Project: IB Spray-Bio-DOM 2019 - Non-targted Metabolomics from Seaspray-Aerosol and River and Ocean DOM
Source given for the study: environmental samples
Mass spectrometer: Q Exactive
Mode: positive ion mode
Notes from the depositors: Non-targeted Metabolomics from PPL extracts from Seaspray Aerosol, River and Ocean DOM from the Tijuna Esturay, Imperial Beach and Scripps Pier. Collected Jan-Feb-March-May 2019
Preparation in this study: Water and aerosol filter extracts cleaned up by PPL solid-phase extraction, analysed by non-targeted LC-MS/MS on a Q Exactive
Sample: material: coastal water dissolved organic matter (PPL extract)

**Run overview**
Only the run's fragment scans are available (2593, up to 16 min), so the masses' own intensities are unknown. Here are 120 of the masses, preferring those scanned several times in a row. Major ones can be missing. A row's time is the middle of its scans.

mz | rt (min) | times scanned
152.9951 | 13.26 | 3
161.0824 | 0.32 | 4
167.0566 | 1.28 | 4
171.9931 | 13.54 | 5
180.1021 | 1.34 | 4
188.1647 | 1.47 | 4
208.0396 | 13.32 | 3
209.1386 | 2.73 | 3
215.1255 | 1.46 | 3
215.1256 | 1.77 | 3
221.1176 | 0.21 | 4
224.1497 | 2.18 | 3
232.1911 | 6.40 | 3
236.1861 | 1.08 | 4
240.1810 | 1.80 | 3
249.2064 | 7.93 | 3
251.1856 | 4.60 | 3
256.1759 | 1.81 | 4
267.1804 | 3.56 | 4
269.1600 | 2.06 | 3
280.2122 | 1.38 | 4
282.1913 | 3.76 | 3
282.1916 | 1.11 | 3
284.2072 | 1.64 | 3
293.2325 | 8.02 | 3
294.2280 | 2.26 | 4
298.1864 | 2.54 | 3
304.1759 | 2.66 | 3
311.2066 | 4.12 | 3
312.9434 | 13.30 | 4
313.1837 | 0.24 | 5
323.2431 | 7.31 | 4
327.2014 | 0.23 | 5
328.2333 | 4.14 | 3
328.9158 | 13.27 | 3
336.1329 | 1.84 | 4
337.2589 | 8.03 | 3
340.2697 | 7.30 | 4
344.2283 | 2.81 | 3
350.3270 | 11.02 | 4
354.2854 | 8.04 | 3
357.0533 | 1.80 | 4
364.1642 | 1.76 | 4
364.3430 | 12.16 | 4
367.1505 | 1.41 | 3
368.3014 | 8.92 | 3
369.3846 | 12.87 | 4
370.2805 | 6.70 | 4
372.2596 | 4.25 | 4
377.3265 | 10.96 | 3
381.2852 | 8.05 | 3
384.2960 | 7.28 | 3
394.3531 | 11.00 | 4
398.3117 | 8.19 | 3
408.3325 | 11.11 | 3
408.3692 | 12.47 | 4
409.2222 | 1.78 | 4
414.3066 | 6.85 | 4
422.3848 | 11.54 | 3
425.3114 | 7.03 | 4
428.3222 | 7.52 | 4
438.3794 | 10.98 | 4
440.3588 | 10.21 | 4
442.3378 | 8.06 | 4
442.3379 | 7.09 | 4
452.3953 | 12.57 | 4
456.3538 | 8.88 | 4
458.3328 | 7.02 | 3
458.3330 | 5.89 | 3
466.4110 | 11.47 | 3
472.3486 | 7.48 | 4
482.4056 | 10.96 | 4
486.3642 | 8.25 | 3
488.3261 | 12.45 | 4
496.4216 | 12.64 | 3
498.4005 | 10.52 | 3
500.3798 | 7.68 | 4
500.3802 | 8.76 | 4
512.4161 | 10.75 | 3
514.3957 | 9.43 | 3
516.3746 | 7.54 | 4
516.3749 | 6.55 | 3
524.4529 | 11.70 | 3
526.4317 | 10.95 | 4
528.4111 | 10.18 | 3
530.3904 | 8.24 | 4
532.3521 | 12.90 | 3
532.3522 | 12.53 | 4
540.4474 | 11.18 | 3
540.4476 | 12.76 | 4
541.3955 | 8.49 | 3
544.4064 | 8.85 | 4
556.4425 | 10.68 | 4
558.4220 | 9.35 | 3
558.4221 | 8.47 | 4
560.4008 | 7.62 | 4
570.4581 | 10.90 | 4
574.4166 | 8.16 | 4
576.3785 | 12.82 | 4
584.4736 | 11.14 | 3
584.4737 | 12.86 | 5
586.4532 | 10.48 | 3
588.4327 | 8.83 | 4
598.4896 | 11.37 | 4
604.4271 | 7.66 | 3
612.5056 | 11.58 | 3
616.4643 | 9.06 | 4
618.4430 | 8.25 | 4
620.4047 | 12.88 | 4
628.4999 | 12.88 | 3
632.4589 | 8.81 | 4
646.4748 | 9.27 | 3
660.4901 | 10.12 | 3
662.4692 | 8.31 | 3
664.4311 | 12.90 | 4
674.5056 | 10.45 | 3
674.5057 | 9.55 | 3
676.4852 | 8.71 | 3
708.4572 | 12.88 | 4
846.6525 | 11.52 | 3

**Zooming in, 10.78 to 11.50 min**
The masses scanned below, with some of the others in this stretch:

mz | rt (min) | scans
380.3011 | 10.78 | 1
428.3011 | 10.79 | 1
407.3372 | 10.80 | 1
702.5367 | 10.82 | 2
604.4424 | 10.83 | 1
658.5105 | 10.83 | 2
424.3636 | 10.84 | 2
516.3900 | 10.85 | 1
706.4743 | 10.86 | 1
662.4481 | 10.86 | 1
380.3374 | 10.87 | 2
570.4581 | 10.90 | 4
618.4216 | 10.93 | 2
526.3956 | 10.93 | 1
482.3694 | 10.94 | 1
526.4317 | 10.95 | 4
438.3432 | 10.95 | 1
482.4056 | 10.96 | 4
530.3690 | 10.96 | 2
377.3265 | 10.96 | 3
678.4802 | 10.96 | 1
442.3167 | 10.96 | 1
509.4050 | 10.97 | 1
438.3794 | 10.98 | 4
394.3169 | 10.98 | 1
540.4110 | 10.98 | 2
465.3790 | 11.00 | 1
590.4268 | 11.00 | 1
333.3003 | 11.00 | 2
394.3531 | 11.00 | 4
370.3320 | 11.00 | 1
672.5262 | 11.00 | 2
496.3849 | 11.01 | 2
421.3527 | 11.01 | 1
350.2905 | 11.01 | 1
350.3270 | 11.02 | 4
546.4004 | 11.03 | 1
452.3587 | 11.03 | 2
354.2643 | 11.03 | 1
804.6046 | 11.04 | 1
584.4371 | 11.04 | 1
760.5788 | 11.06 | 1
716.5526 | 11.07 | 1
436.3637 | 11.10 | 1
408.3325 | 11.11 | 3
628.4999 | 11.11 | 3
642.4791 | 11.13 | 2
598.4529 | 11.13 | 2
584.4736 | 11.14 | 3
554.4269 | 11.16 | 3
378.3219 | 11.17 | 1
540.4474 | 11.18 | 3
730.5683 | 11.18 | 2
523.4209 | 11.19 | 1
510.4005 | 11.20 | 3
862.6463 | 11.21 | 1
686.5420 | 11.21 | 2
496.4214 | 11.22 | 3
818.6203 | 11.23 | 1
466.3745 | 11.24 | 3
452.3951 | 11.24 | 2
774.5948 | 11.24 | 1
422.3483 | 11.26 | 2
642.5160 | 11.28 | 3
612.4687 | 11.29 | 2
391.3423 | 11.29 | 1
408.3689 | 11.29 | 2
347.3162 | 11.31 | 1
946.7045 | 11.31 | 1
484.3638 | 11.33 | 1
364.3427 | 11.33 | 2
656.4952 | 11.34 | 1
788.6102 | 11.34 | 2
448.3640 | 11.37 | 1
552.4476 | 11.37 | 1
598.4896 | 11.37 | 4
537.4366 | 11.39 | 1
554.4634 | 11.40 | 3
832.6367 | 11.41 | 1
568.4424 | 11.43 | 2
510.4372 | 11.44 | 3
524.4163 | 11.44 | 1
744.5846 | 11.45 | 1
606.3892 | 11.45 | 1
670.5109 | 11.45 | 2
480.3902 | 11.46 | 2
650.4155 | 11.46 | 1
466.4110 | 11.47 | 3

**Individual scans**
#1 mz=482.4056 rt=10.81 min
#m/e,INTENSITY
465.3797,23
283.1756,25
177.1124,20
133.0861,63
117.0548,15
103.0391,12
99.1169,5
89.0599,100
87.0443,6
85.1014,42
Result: Ion C25H56NO7+, likely [M+NH4]+ of C25H52O7; structure open. Class: Organooxygen compounds.
Annotated peaks:
  85.1014 C6H13+
  87.0443 C4H7O2+
  99.1169 C7H15+
  103.0391 C4H7O3+
  117.0548 C5H9O3+
  283.1756 C12H27O7+
  465.3797 C25H53O7+ (NH3 lost)

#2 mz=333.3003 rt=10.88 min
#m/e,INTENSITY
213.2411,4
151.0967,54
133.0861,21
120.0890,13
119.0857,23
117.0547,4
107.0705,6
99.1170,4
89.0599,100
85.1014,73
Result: Ion formula C19H41O4+; adduct and structure open. Class: Organooxygen compounds.
Annotated peaks:
  85.1014 C6H13+
  99.1170 C7H15+
  107.0705 C4H11O3+
  119.0857 C9H11+
  151.0967 C6H15O4+

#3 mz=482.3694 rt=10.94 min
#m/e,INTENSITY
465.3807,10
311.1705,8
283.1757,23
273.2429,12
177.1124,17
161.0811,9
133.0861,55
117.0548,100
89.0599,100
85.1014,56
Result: Ion C24H52NO8+, likely [M+NH4]+ of C24H48O8; structure open. Class: Carboxylic acids and derivatives.
Chance of each structure for C24H48O8 [M+NH4]+:
  CCCCCCCCCCCOCCOCCOCCOCCOCCOCC(=O)OC (in silico): 0.17
  other: 0.83
Annotated peaks:
  85.1014 C6H13+
  89.0599 C4H9O2+
  117.0548 C5H9O3+
  161.0811 C7H13O4+
  177.1124 C8H17O4+
  273.2429 C16H33O3+
  283.1757 C12H27O7+
  311.1705 C13H27O8+

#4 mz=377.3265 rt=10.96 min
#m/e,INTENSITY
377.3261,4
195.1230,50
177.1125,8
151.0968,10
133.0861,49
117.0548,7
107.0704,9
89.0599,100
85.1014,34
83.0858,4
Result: Ion formula C21H45O5+; adduct and structure open. Class: Organooxygen compounds.
Annotated peaks:
  85.1014 C6H13+
  107.0704 C4H11O3+
  117.0548 C5H9O3+
  151.0968 C6H15O4+
  195.1230 C8H19O5+
  377.3261 precursor

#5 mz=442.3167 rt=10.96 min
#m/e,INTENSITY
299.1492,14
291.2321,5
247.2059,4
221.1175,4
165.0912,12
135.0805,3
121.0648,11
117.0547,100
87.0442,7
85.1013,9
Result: Ion formula C24H44NO6+; adduct and structure open. Class: Phenol ethers.
Annotated peaks:
  85.1013 C6H13+
  87.0442 C4H7O2+
  117.0547 C5H9O3+
  121.0648 C8H9O+
  165.0912 C10H13O2+
  247.2059 C17H27O+
  291.2321 C19H31O2+
  299.1492 C15H23O6+

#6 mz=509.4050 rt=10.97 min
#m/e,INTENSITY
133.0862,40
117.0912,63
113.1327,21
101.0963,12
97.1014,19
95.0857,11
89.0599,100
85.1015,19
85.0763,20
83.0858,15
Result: Ion C27H57O8+, likely [M+H]+ of C27H56O8; structure open. Class: Organooxygen compounds. This scan alone may not settle the call.
Chance of each structure for C27H56O8 [M+H]+:
  CCCCCCCCCCCCCOCCOCCOCCOCCOCCOCCOCCO: 0.10
  CC(C)CCCCCCCCCCOCCOCCOCCOCCOCCOCCOCCO: 0.08
  other: 0.82
Annotated peaks:
  83.0858 C6H11+
  85.1015 C6H13+
  95.0857 C7H11+
  97.1014 C7H13+
  101.0963 C6H13O+
  113.1327 C8H17+
  117.0912 C6H13O2+

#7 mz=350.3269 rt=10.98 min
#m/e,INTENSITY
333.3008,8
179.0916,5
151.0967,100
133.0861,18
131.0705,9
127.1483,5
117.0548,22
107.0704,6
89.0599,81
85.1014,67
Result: Ion C19H44NO4+, likely [M+NH4]+ of C19H40O4; structure open. Class: Organooxygen compounds.
Chance of each structure for C19H40O4 [M+NH4]+:
  2-[2-(2-tridecoxyethoxy)ethoxy]ethanol, CCCCCCCCCCCCCOCCOCCOCCO: 0.48
  other: 0.52
Annotated peaks:
  85.1014 C6H13+
  107.0704 C4H11O3+
  117.0548 C5H9O3+
  127.1483 C9H19+
  131.0705 C6H11O3+
  151.0967 C6H15O4+
  333.3008 C19H41O4+ (NH3 lost)

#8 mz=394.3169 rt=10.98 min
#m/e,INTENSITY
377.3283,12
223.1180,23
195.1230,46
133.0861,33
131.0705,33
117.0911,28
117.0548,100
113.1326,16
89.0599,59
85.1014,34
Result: Ion C20H44NO6+, likely [M+NH4]+ of C20H40O6; structure open. Class: Carboxylic acids and derivatives.
Annotated peaks:
  85.1014 C6H13+
  89.0599 C4H9O2+
  113.1326 C8H17+
  117.0548 C5H9O3+
  117.0911 C6H13O2+
  131.0705 C6H11O3+
  195.1230 C8H19O5+
  223.1180 C9H19O6+

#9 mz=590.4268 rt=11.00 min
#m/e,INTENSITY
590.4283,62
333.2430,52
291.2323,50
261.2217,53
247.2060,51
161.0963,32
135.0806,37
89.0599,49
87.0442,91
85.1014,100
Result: Ion formula C31H60NO9+; adduct and structure open. Class: Phenol ethers.
Annotated peaks:
  85.1014 C6H13+
  87.0442 C4H7O2+
  135.0806 C9H11O+
  161.0963 C11H13O+
  247.2060 C17H27O+
  261.2217 C18H29O+
  291.2323 C19H31O2+
  590.4283 precursor

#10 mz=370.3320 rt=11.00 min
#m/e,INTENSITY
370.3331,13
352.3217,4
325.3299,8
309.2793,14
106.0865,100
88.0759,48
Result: Lipid FA 18:1 amide of diethanolamine (C22H43NO3, [M+H]+); chains and positions are not fixed.
Annotated peaks:
  88.0759 C4H10NO+
  106.0865 C4H12NO2+
  309.2793 C20H37O2+ (C2H7NO lost)
  370.3331 precursor

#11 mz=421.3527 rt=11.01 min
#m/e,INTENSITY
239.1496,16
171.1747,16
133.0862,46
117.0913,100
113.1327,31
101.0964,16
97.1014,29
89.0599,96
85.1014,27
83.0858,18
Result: Ion C23H49O6+, likely [M+H]+ of C23H48O6; structure open. Class: Organooxygen compounds.
Chance of each structure for C23H48O6 [M+H]+:
  CCCCCCCCOC(C)COC(C)COC(C)COC(C)COC(C)CO: 0.09
  CCCCCCCCOCC(C)OCC(C)OCC(C)OCC(C)OCC(C)O (in silico): 0.09
  CCCCC(CC)COC(C)COC(C)COC(C)COC(C)COC(C)CO: 0.03
  other: 0.79
Annotated peaks:
  83.0858 C6H11+
  85.1014 C6H13+
  97.1014 C7H13+
  101.0964 C6H13O+
  113.1327 C8H17+
  117.0913 C6H13O2+
  171.1747 C11H23O+
  239.1496 C10H23O6+

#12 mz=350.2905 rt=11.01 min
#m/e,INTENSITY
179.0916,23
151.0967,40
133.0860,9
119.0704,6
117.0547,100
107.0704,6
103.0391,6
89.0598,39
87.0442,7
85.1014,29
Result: Ion C18H40NO5+, likely [M+NH4]+ of C18H36O5; structure open. Class: Carboxylic acids and derivatives.
Chance of each structure for C18H36O5 [M+NH4]+:
  CCCCCCCCCCCOCCOCCOCC(=O)OC (in silico): 0.08
  CCCCCCCCCCCOCCOCCOCCOC=O (in silico): 0.04
  other: 0.88
Annotated peaks:
  85.1014 C6H13+
  87.0442 C4H7O2+
  103.0391 C4H7O3+
  107.0704 C4H11O3+
  117.0547 C5H9O3+
  119.0704 C5H11O3+
  151.0967 C6H15O4+
  179.0916 C7H15O5+

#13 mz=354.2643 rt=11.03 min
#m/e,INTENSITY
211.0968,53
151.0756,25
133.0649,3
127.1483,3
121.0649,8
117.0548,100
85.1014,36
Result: Ion formula C20H36NO4+; adduct and structure open.
Annotated peaks:
  85.1014 C6H13+
  117.0548 C5H9O3+
  121.0649 C8H9O+
  151.0756 C9H11O2+
  211.0968 C11H15O4+

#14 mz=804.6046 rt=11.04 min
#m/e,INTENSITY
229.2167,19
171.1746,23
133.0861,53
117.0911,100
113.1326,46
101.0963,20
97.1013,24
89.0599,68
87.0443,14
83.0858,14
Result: Ion C40H86NO14+, likely [M+NH4]+ of C40H82O14; structure open. Class: Organooxygen compounds.
Chance of each structure for C40H82O14 [M+NH4]+:
  CCCCCCCCOCC(C)OCC(C)OCC(C)OCC(C)OCC(C)OCC(C)OCCOCCOCCOCCOCCOCCOCCO (in silico): 0.21
  other: 0.79
Annotated peaks:
  83.0858 C6H11+
  87.0443 C4H7O2+
  89.0599 C4H9O2+
  97.1013 C7H13+
  101.0963 C6H13O+
  113.1326 C8H17+
  117.0911 C6H13O2+
  171.1746 C11H23O+
  229.2167 C14H29O2+

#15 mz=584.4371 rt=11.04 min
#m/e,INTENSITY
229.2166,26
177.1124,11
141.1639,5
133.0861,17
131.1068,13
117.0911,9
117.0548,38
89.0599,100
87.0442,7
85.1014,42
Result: Ion C29H62NO10+, likely [M+NH4]+ of C29H58O10; structure open.
Chance of each structure for C29H58O10 [M+NH4]+:
  CCCCCCCCCCCCOCCOCCOCCOCCOCCOCCOCCOCC(=O)OC: 0.18
  CCCCCCCCCCOCCOCCOCCOCCOCCOCCOCCOCCC(=O)OCC: 0.14
  other: 0.68
Annotated peaks:
  85.1014 C6H13+
  87.0442 C4H7O2+
  89.0599 C4H9O2+
  117.0548 C5H9O3+
  117.0911 C6H13O2+
  131.1068 C7H15O2+
  141.1639 C10H21+
  177.1124 C8H17O4+
  229.2166 C14H29O2+

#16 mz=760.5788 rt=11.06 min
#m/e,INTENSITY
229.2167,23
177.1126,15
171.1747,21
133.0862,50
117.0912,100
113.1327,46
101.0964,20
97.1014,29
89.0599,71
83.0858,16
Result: Ion C38H82NO13+, likely [M+NH4]+ of C38H78O13; structure open. Class: Organooxygen compounds.
Chance of each structure for C38H78O13 [M+NH4]+:
  CCCCCCCCOCC(C)OCC(C)OCC(C)OCC(C)OCC(C)OCC(C)OCCOCCOCCOCCOCCOCCO (in silico): 0.21
  other: 0.79
Annotated peaks:
  83.0858 C6H11+
  89.0599 C4H9O2+
  97.1014 C7H13+
  101.0964 C6H13O+
  113.1327 C8H17+
  117.0912 C6H13O2+
  171.1747 C11H23O+
  177.1126 C8H17O4+
  229.2167 C14H29O2+

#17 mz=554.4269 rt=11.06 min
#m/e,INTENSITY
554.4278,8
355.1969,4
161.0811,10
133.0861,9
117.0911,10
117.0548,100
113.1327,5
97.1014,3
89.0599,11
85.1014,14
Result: Ion C28H60NO9+, likely [M+NH4]+ of C28H56O9; structure open.
Annotated peaks:
  85.1014 C6H13+
  89.0599 C4H9O2+
  113.1327 C8H17+
  117.0548 C5H9O3+
  117.0911 C6H13O2+
  161.0811 C7H13O4+
  554.4278 precursor

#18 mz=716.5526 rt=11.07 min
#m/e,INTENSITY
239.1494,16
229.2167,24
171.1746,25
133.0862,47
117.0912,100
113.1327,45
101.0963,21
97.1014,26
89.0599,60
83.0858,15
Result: Ion C36H78NO12+, likely [M+NH4]+ of C36H74O12; structure open. Class: Organooxygen compounds.
Chance of each structure for C36H74O12 [M+NH4]+:
  CCCCCCCCOCC(C)OCC(C)OCC(C)OCC(C)OCC(C)OCC(C)OCCOCCOCCOCCOCCO (in silico): 0.19
  other: 0.81
Annotated peaks:
  83.0858 C6H11+
  89.0599 C4H9O2+
  97.1014 C7H13+
  101.0963 C6H13O+
  113.1327 C8H17+
  117.0912 C6H13O2+
  171.1746 C11H23O+
  229.2167 C14H29O2+
  239.1494 C10H23O6+

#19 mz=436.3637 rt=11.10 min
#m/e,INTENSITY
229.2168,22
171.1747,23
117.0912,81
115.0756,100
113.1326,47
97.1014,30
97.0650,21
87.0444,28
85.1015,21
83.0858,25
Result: Ion C23H50NO6+, likely [M+NH4]+ of C23H46O6; structure open.
Annotated peaks:
  83.0858 C6H11+
  85.1015 C6H13+
  87.0444 C4H7O2+
  97.0650 C6H9O+
  97.1014 C7H13+
  113.1326 C8H17+
  115.0756 C6H11O2+
  117.0912 C6H13O2+
  171.1747 C11H23O+
  229.2168 C14H29O2+

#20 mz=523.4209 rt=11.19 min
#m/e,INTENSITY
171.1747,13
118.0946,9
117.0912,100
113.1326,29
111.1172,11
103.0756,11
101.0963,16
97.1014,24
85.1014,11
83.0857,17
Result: Ion formula C28H59O8+; adduct and structure open. This ion alone may not settle the call.
Annotated peaks:
  83.0857 C6H11+
  85.1014 C6H13+
  97.1014 C7H13+
  101.0963 C6H13O+
  103.0756 C5H11O2+
  111.1172 C8H15+
  113.1326 C8H17+
  117.0912 C6H13O2+
  171.1747 C11H23O+

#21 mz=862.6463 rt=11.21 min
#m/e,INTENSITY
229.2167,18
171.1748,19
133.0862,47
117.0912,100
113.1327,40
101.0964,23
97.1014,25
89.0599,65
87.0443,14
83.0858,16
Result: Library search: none. No formula scored well. Low-mass fragments fit 171.1748 C11H23O+, 117.0912 C6H13O2+, 113.1327 C8H17+, 101.0964 C6H13O+, 97.1014 C7H13+, 89.0599 C4H9O2+, 87.0443 C4H7O2+, 83.0858 C6H11+. Commonly read as 89.0599 (polyethylene glycol unit), though other structures fit.

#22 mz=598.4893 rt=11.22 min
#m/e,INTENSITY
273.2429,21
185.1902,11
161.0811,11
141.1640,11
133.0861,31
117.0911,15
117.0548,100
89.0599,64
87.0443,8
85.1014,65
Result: Tentatively CCCCCCCCCCCCCCCOCCOCCOCCOCCOCCOCCOCCOCCO or a related isomer (C31H64O9, [M+NH4]+). Class: Organooxygen compounds.
Annotated peaks:
  85.1014 C6H13+
  87.0443 C4H7O2+
  117.0548 C5H9O3+
  117.0911 C6H13O2+
  141.1640 C10H21+
  161.0811 C7H13O4+
  185.1902 C12H25O+
  273.2429 C16H33O3+

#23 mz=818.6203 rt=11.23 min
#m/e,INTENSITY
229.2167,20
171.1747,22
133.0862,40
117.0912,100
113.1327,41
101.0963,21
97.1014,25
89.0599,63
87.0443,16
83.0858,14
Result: Ion C41H88NO14+, likely [M+NH4]+ of C41H84O14; structure open. Class: Organooxygen compounds.
Chance of each structure for C41H84O14 [M+NH4]+:
  CCCCCCCCOCC(C)OCC(C)OCC(C)OCC(C)OCC(C)OCC(C)OCC(C)OCCOCCOCCOCCOCCOCCO (in silico): 0.21
  other: 0.79
Annotated peaks:
  83.0858 C6H11+
  87.0443 C4H7O2+
  89.0599 C4H9O2+
  97.1014 C7H13+
  101.0963 C6H13O+
  113.1327 C8H17+
  117.0912 C6H13O2+
  171.1747 C11H23O+
  229.2167 C14H29O2+

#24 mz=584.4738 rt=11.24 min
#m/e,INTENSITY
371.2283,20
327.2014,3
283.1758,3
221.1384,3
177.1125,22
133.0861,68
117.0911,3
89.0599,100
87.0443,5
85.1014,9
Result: Tentatively CCCCCCCCCCCCCCOCCOCCOCCOCCOCCOCCOCCOCCO or a related isomer (C30H62O9, [M+NH4]+). Class: Organooxygen compounds.
Chance of each structure for C30H62O9 [M+NH4]+:
  CCCCCCCCCCCCCCOCCOCCOCCOCCOCCOCCOCCOCCO: 0.36
  other: 0.64
Annotated peaks:
  85.1014 C6H13+
  87.0443 C4H7O2+
  89.0599 C4H9O2+
  177.1125 C8H17O4+
  371.2283 C16H35O9+

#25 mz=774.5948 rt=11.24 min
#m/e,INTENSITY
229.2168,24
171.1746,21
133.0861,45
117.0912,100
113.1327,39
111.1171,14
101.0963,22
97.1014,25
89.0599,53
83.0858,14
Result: Tentatively CCCCCCCCCCCCCCCOCCOCCOCCOCCOCCOCCOCCOCCOCCOCCOCCOCCO or a related isomer (C39H80O13, [M+NH4]+). Class: Organooxygen compounds.
Annotated peaks:
  83.0858 C6H11+
  89.0599 C4H9O2+
  97.1014 C7H13+
  101.0963 C6H13O+
  111.1171 C8H15+
  113.1327 C8H17+
  117.0912 C6H13O2+
  171.1746 C11H23O+
  229.2168 C14H29O2+

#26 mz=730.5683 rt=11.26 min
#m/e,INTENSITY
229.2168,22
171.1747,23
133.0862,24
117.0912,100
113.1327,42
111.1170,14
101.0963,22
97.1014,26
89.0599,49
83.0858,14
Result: Ion C37H80NO12+, likely [M+NH4]+ of C37H76O12; structure open. Class: Organooxygen compounds.
Chance of each structure for C37H76O12 [M+NH4]+:
  CCCCCCCCOCC(C)OCC(C)OCC(C)OCC(C)OCC(C)OCC(C)OCC(C)OCCOCCOCCOCCO (in silico): 0.15
  other: 0.85
Annotated peaks:
  83.0858 C6H11+
  89.0599 C4H9O2+
  97.1014 C7H13+
  101.0963 C6H13O+
  111.1170 C8H15+
  113.1327 C8H17+
  117.0912 C6H13O2+
  171.1747 C11H23O+
  229.2168 C14H29O2+

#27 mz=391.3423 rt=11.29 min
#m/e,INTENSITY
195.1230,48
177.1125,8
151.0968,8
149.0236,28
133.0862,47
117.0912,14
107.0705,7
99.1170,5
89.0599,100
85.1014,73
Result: Ion formula C22H47O5+; adduct and structure open. Class: Organooxygen compounds.
Annotated peaks:
  85.1014 C6H13+
  99.1170 C7H15+
  107.0705 C4H11O3+
  117.0912 C6H13O2+
  151.0968 C6H15O4+
  195.1230 C8H19O5+

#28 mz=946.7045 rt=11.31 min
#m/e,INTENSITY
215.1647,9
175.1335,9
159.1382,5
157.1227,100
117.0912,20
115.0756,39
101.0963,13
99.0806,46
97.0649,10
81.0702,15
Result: Tentative composition C48H100NO16+.
Chance of each structure for C48H96O16 [M+NH4]+:
  C=CCOCC(C)OCC(C)OCC(C)OCC(C)OCC(C)OCC(C)OCC(C)OCC(C)OCC(C)OCC(C)OCC(C)OCC(C)OCC(C)OCC(C)OCC(C)O (in silico): 0.10
  C=CCOC(C)COC(C)COC(C)COC(C)COC(C)COC(C)COC(C)COC(C)COC(C)COC(C)COC(C)COC(C)COC(C)COC(C)COC(C)CO (in silico): 0.04
  other: 0.86
Annotated peaks:
  81.0702 C6H9+
  97.0649 C6H9O+
  99.0806 C6H11O+
  101.0963 C6H13O+
  115.0756 C6H11O2+
  117.0912 C6H13O2+
  157.1227 C9H17O2+
  159.1382 C9H19O2+
  175.1335 C9H19O3+
  215.1647 C12H23O3+

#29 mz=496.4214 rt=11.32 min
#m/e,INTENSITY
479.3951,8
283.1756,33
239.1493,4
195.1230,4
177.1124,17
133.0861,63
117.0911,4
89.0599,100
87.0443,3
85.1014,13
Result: Ion C26H58NO7+, likely [M+NH4]+ of C26H54O7; structure open. Class: Organooxygen compounds.
Annotated peaks:
  85.1014 C6H13+
  283.1756 C12H27O7+
  479.3951 C26H55O7+ (NH3 lost)

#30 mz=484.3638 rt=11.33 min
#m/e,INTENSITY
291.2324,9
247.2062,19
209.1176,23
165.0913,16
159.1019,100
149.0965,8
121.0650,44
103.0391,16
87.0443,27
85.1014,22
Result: Ion formula C27H50NO6+; adduct and structure open.
Annotated peaks:
  85.1014 C6H13+
  87.0443 C4H7O2+
  103.0391 C4H7O3+
  121.0650 C8H9O+
  149.0965 C10H13O+
  159.1019 C8H15O3+
  165.0913 C10H13O2+
  209.1176 C12H17O3+
  247.2062 C17H27O+
  291.2324 C19H31O2+

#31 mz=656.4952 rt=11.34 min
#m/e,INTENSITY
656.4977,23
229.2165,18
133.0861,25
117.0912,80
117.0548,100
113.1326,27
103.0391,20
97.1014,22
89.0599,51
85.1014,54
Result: Ion C33H70NO11+, likely [M+NH4]+ of C33H66O11; structure open. This scan alone may not settle the call.
Annotated peaks:
  85.1014 C6H13+
  89.0599 C4H9O2+
  97.1014 C7H13+
  103.0391 C4H7O3+
  113.1326 C8H17+
  117.0548 C5H9O3+
  117.0912 C6H13O2+
  229.2165 C14H29O2+
  656.4977 precursor

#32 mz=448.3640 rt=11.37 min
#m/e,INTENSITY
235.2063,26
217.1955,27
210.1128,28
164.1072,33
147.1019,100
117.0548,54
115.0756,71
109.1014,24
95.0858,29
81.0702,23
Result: Tentative composition C24H50NO6+.
Annotated peaks:
  81.0702 C6H9+
  95.0858 C7H11+
  109.1014 C8H13+
  115.0756 C6H11O2+
  117.0548 C5H9O3+
  147.1019 C7H15O3+
  164.1072 C10H14NO+
  210.1128 C11H16NO3+
  217.1955 C16H25+
  235.2063 C16H27O+

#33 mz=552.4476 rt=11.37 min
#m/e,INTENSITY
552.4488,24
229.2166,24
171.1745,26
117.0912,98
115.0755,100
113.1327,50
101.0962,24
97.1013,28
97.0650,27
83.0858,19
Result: Ion C29H62NO8+, likely [M+NH4]+ of C29H58O8; structure open.
Annotated peaks:
  83.0858 C6H11+
  97.0650 C6H9O+
  97.1013 C7H13+
  101.0962 C6H13O+
  113.1327 C8H17+
  115.0755 C6H11O2+
  117.0912 C6H13O2+
  171.1745 C11H23O+
  229.2166 C14H29O2+
  552.4488 precursor

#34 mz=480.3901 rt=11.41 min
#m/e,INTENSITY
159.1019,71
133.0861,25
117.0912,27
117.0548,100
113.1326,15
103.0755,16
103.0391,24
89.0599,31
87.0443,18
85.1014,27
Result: Tentative composition C25H54NO7+.
Annotated peaks:
  85.1014 C6H13+
  87.0443 C4H7O2+
  103.0391 C4H7O3+
  103.0755 C5H11O2+
  113.1326 C8H17+
  117.0548 C5H9O3+
  117.0912 C6H13O2+
  159.1019 C8H15O3+

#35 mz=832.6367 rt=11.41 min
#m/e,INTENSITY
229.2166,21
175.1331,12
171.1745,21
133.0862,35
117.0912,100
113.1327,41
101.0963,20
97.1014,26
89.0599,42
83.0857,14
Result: Ion C42H90NO14+, likely [M+NH4]+ of C42H86O14; structure open. Class: Organooxygen compounds.
Annotated peaks:
  83.0857 C6H11+
  89.0599 C4H9O2+
  97.1014 C7H13+
  101.0963 C6H13O+
  113.1327 C8H17+
  117.0912 C6H13O2+
  171.1745 C11H23O+
  175.1331 C9H19O3+
  229.2166 C14H29O2+

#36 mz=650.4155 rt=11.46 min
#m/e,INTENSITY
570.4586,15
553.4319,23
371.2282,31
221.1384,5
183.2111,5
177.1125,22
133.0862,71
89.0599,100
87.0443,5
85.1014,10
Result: Tentatively CCCCCCCCCCCCCOCCOCCOCCOCCOCCOCCOCCOCCOS(=O)(=O)O or a related isomer (C29H60O12S, [M+NH4]+). Class: Organic sulfuric acids and derivatives.
Chance of each structure for C29H60O12S [M+NH4]+:
  CCCCCCCCCCCCCOCCOCCOCCOCCOCCOCCOCCOCCOS(=O)(=O)O: 0.40
  other: 0.60
Annotated peaks:
  85.1014 C6H13+
  87.0443 C4H7O2+
  89.0599 C4H9O2+
  177.1125 C8H17O4+
  183.2111 C13H27+
  221.1384 C10H21O5+
  371.2282 C16H35O9+
  553.4319 C29H61O9+ (H3NO3S lost)

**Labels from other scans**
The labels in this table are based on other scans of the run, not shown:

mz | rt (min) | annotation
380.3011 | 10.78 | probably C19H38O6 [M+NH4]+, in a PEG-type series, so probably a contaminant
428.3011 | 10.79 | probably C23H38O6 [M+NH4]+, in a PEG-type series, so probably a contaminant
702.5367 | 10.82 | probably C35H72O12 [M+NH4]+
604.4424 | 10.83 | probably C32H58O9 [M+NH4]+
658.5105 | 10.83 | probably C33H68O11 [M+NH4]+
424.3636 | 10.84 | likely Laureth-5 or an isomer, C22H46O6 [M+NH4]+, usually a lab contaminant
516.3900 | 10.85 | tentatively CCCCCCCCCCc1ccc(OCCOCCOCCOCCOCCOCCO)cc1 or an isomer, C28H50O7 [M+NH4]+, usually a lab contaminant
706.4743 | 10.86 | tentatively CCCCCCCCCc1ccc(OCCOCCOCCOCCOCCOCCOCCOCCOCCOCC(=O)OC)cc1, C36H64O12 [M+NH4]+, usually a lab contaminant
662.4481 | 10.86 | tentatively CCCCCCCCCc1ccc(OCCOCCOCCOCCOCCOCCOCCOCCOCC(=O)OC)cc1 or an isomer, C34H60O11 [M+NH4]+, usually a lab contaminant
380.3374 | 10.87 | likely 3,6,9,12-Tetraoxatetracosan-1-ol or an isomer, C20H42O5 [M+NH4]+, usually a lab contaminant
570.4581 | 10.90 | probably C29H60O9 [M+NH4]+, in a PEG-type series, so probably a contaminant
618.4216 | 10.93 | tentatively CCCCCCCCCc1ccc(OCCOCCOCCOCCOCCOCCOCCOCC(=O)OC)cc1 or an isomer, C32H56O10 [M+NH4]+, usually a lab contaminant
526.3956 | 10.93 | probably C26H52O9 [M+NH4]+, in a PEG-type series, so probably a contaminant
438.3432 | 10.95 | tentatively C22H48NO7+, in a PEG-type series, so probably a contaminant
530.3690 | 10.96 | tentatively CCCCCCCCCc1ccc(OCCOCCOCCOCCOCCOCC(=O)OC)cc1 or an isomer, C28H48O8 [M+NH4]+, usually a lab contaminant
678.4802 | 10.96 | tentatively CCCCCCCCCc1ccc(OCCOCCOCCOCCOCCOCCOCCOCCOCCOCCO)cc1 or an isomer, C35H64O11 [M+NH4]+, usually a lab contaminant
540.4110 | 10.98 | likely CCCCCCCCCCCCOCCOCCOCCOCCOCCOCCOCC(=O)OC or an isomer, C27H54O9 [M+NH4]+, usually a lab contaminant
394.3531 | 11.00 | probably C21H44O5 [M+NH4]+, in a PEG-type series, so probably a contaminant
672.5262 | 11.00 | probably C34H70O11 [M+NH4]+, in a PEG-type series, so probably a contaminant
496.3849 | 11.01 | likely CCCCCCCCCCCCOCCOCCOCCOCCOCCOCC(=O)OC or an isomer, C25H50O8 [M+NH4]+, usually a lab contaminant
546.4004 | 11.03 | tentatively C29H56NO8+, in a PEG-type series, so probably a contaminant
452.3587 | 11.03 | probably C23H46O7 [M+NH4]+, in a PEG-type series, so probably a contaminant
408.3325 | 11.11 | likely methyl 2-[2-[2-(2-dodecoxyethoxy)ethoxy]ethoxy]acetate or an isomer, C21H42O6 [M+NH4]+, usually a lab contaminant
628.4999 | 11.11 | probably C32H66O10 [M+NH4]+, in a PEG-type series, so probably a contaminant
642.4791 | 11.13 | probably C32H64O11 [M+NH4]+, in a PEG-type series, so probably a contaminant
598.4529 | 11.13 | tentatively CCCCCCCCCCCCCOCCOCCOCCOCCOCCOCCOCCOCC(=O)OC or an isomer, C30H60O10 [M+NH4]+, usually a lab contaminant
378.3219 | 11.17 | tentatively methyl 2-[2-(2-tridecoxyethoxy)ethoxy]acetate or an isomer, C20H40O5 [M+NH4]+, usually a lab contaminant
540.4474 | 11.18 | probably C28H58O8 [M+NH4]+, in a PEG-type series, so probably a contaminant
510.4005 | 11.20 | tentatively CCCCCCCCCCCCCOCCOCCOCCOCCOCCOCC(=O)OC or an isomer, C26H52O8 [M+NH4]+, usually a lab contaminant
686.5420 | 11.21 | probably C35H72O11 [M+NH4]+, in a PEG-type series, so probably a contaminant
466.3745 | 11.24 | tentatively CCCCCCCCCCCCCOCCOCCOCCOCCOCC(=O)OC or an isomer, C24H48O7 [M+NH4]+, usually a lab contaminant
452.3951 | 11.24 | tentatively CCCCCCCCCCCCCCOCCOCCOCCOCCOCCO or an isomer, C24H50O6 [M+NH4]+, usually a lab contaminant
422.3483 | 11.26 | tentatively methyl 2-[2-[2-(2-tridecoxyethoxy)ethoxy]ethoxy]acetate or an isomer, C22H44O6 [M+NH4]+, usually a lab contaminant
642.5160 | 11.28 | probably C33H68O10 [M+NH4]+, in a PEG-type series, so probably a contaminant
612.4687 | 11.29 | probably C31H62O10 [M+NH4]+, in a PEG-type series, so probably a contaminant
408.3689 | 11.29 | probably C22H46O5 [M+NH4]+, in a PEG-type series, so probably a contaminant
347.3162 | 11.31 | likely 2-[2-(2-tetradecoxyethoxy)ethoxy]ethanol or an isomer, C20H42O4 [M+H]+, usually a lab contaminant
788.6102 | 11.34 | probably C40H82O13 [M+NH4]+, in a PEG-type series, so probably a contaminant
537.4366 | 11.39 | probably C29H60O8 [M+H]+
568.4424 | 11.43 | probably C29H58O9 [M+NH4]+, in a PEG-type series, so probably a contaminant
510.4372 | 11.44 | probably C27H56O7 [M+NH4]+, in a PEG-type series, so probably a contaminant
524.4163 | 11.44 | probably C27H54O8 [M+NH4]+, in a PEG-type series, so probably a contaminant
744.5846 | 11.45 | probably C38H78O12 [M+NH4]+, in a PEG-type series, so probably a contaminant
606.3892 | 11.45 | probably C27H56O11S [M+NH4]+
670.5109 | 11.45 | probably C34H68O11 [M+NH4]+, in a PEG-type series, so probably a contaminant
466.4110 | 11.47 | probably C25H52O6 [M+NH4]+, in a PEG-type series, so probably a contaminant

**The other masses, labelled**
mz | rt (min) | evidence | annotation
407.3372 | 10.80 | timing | probably [M+H]+ of the molecule that gives 424.3636 (likely Laureth-5 or an isomer), usually a lab contaminant
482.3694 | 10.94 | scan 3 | probably C24H48O8 [M+NH4]+, in a PEG-type series, so probably a contaminant
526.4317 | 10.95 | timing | probably [M+NH4]+ of the molecule that gives 509.4050 (C27H56O8), in a PEG-type series, so probably a contaminant
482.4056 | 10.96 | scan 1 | probably C25H52O7 [M+NH4]+, in a PEG-type series, so probably a contaminant
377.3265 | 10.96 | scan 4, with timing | probably [M+H]+ of the molecule that gives 394.3531 (C21H44O5), in a PEG-type series, so probably a contaminant
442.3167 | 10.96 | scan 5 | C24H44NO6+
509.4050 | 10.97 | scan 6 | probably C27H56O8 [M+H]+, in a PEG-type series, so probably a contaminant
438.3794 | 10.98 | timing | probably [M+NH4]+ of the molecule that gives 421.3527 (C23H48O6), in a PEG-type series, so probably a contaminant
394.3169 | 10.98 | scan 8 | probably C20H40O6 [M+NH4]+, in a PEG-type series, so probably a contaminant
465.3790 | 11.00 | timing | probably [M+H]+ of the molecule that gives 482.4056 (C25H52O7), in a PEG-type series, so probably a contaminant
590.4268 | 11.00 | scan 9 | C31H60NO9+, in a PEG-type series, so probably a contaminant
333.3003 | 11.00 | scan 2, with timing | probably [M+H]+ of the molecule that gives 350.3270 (C19H40O4), in a PEG-type series, so probably a contaminant
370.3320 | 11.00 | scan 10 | FA 18:1 amide of diethanolamine, C22H43NO3 [M+H]+, usually a lab contaminant
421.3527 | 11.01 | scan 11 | probably C23H48O6 [M+H]+, in a PEG-type series, so probably a contaminant
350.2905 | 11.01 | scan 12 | probably C18H36O5 [M+NH4]+, in a PEG-type series, so probably a contaminant
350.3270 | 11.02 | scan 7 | probably C19H40O4 [M+NH4]+, in a PEG-type series, so probably a contaminant
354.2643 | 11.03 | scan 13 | C20H36NO4+
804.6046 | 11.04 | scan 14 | probably C40H82O14 [M+NH4]+, in a PEG-type series, so probably a contaminant
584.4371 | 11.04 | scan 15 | probably C29H58O10 [M+NH4]+, in a PEG-type series, so probably a contaminant
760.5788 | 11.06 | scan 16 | probably C38H78O13 [M+NH4]+, in a PEG-type series, so probably a contaminant
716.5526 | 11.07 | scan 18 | probably C36H74O12 [M+NH4]+, in a PEG-type series, so probably a contaminant
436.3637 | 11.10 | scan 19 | probably C23H46O6 [M+NH4]+, in a PEG-type series, so probably a contaminant
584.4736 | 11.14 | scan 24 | tentatively CCCCCCCCCCCCCCOCCOCCOCCOCCOCCOCCOCCOCCO or an isomer, C30H62O9 [M+NH4]+, usually a lab contaminant
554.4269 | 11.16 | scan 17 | probably C28H56O9 [M+NH4]+, in a PEG-type series, so probably a contaminant
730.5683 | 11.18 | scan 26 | probably C37H76O12 [M+NH4]+, in a PEG-type series, so probably a contaminant
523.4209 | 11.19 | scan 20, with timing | probably [M+H]+ of the molecule that gives 540.4474 (C28H58O8), in a PEG-type series, so probably a contaminant
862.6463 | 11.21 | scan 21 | unassigned
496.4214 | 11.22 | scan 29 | probably C26H54O7 [M+NH4]+, in a PEG-type series, so probably a contaminant
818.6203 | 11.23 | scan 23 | probably C41H84O14 [M+NH4]+
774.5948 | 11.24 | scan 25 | tentatively CCCCCCCCCCCCCCCOCCOCCOCCOCCOCCOCCOCCOCCOCCOCCOCCOCCO or an isomer, C39H80O13 [M+NH4]+, usually a lab contaminant
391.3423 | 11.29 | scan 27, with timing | probably [M+H]+ of the molecule that gives 408.3689 (C22H46O5), in a PEG-type series, so probably a contaminant
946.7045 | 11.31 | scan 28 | tentatively C48H100NO16+
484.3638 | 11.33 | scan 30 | C27H50NO6+
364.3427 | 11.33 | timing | probably [M+NH4]+ of the molecule that gives 347.3162 (likely 2-[2-(2-tetradecoxyethoxy)ethoxy]ethanol or an isomer), usually a lab contaminant
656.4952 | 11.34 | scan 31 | probably C33H66O11 [M+NH4]+, in a PEG-type series, so probably a contaminant
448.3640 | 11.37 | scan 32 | tentatively C24H50NO6+
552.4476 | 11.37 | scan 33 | probably C29H58O8 [M+NH4]+
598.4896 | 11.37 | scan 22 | tentatively CCCCCCCCCCCCCCCOCCOCCOCCOCCOCCOCCOCCOCCO or an isomer, C31H64O9 [M+NH4]+, usually a lab contaminant
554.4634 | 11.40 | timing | probably [M+NH4]+ of the molecule that gives 537.4366 (C29H60O8)
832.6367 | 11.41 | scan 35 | probably C42H86O14 [M+NH4]+, in a PEG-type series, so probably a contaminant
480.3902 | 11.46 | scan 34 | tentatively C25H54NO7+, in a PEG-type series, so probably a contaminant
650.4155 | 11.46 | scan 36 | tentatively CCCCCCCCCCCCCOCCOCCOCCOCCOCCOCCOCCOCCOS(=O)(=O)O or an isomer, C29H60O12S [M+NH4]+, usually a lab contaminant

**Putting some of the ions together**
- At 10.84 min, 2 masses probably come from one molecule, likely Laureth-5 or an isomer (C22H46O6), usually a lab contaminant: 424.3636 [M+NH4]+ and 407.3372 [M+H]+.
- At 10.96 min, 2 masses probably come from one molecule, C25H52O7, in a PEG-type series, so probably a contaminant: 482.4056 [M+NH4]+ and 465.3790 [M+H]+.
- At 10.97 min, 2 masses probably come from one molecule, C27H56O8, in a PEG-type series, so probably a contaminant: 509.4050 [M+H]+ and 526.4317 [M+NH4]+.
- At 11.00 min, 2 masses probably come from one molecule, C21H44O5, in a PEG-type series, so probably a contaminant: 394.3531 [M+NH4]+ and 377.3265 [M+H]+.
- At 11.01 min, 2 masses probably come from one molecule, C23H48O6, in a PEG-type series, so probably a contaminant: 421.3527 [M+H]+ and 438.3794 [M+NH4]+.
- At 11.02 min, 2 masses probably come from one molecule, C19H40O4, in a PEG-type series, so probably a contaminant: 350.3270 [M+NH4]+ and 333.3003 [M+H]+.
- At 11.18 min, 2 masses probably come from one molecule, C28H58O8, in a PEG-type series, so probably a contaminant: 540.4474 [M+NH4]+ and 523.4209 [M+H]+.
- At 11.29 min, 2 masses probably come from one molecule, C22H46O5, in a PEG-type series, so probably a contaminant: 408.3689 [M+NH4]+ and 391.3423 [M+H]+.
- At 11.31 min, 2 masses probably come from one molecule, likely 2-[2-(2-tetradecoxyethoxy)ethoxy]ethanol or an isomer (C20H42O4), usually a lab contaminant: 347.3162 [M+H]+ and 364.3427 [M+NH4]+.
- At 11.39 min, 2 masses probably come from one molecule, C29H60O8: 537.4366 [M+H]+ and 554.4634 [M+NH4]+.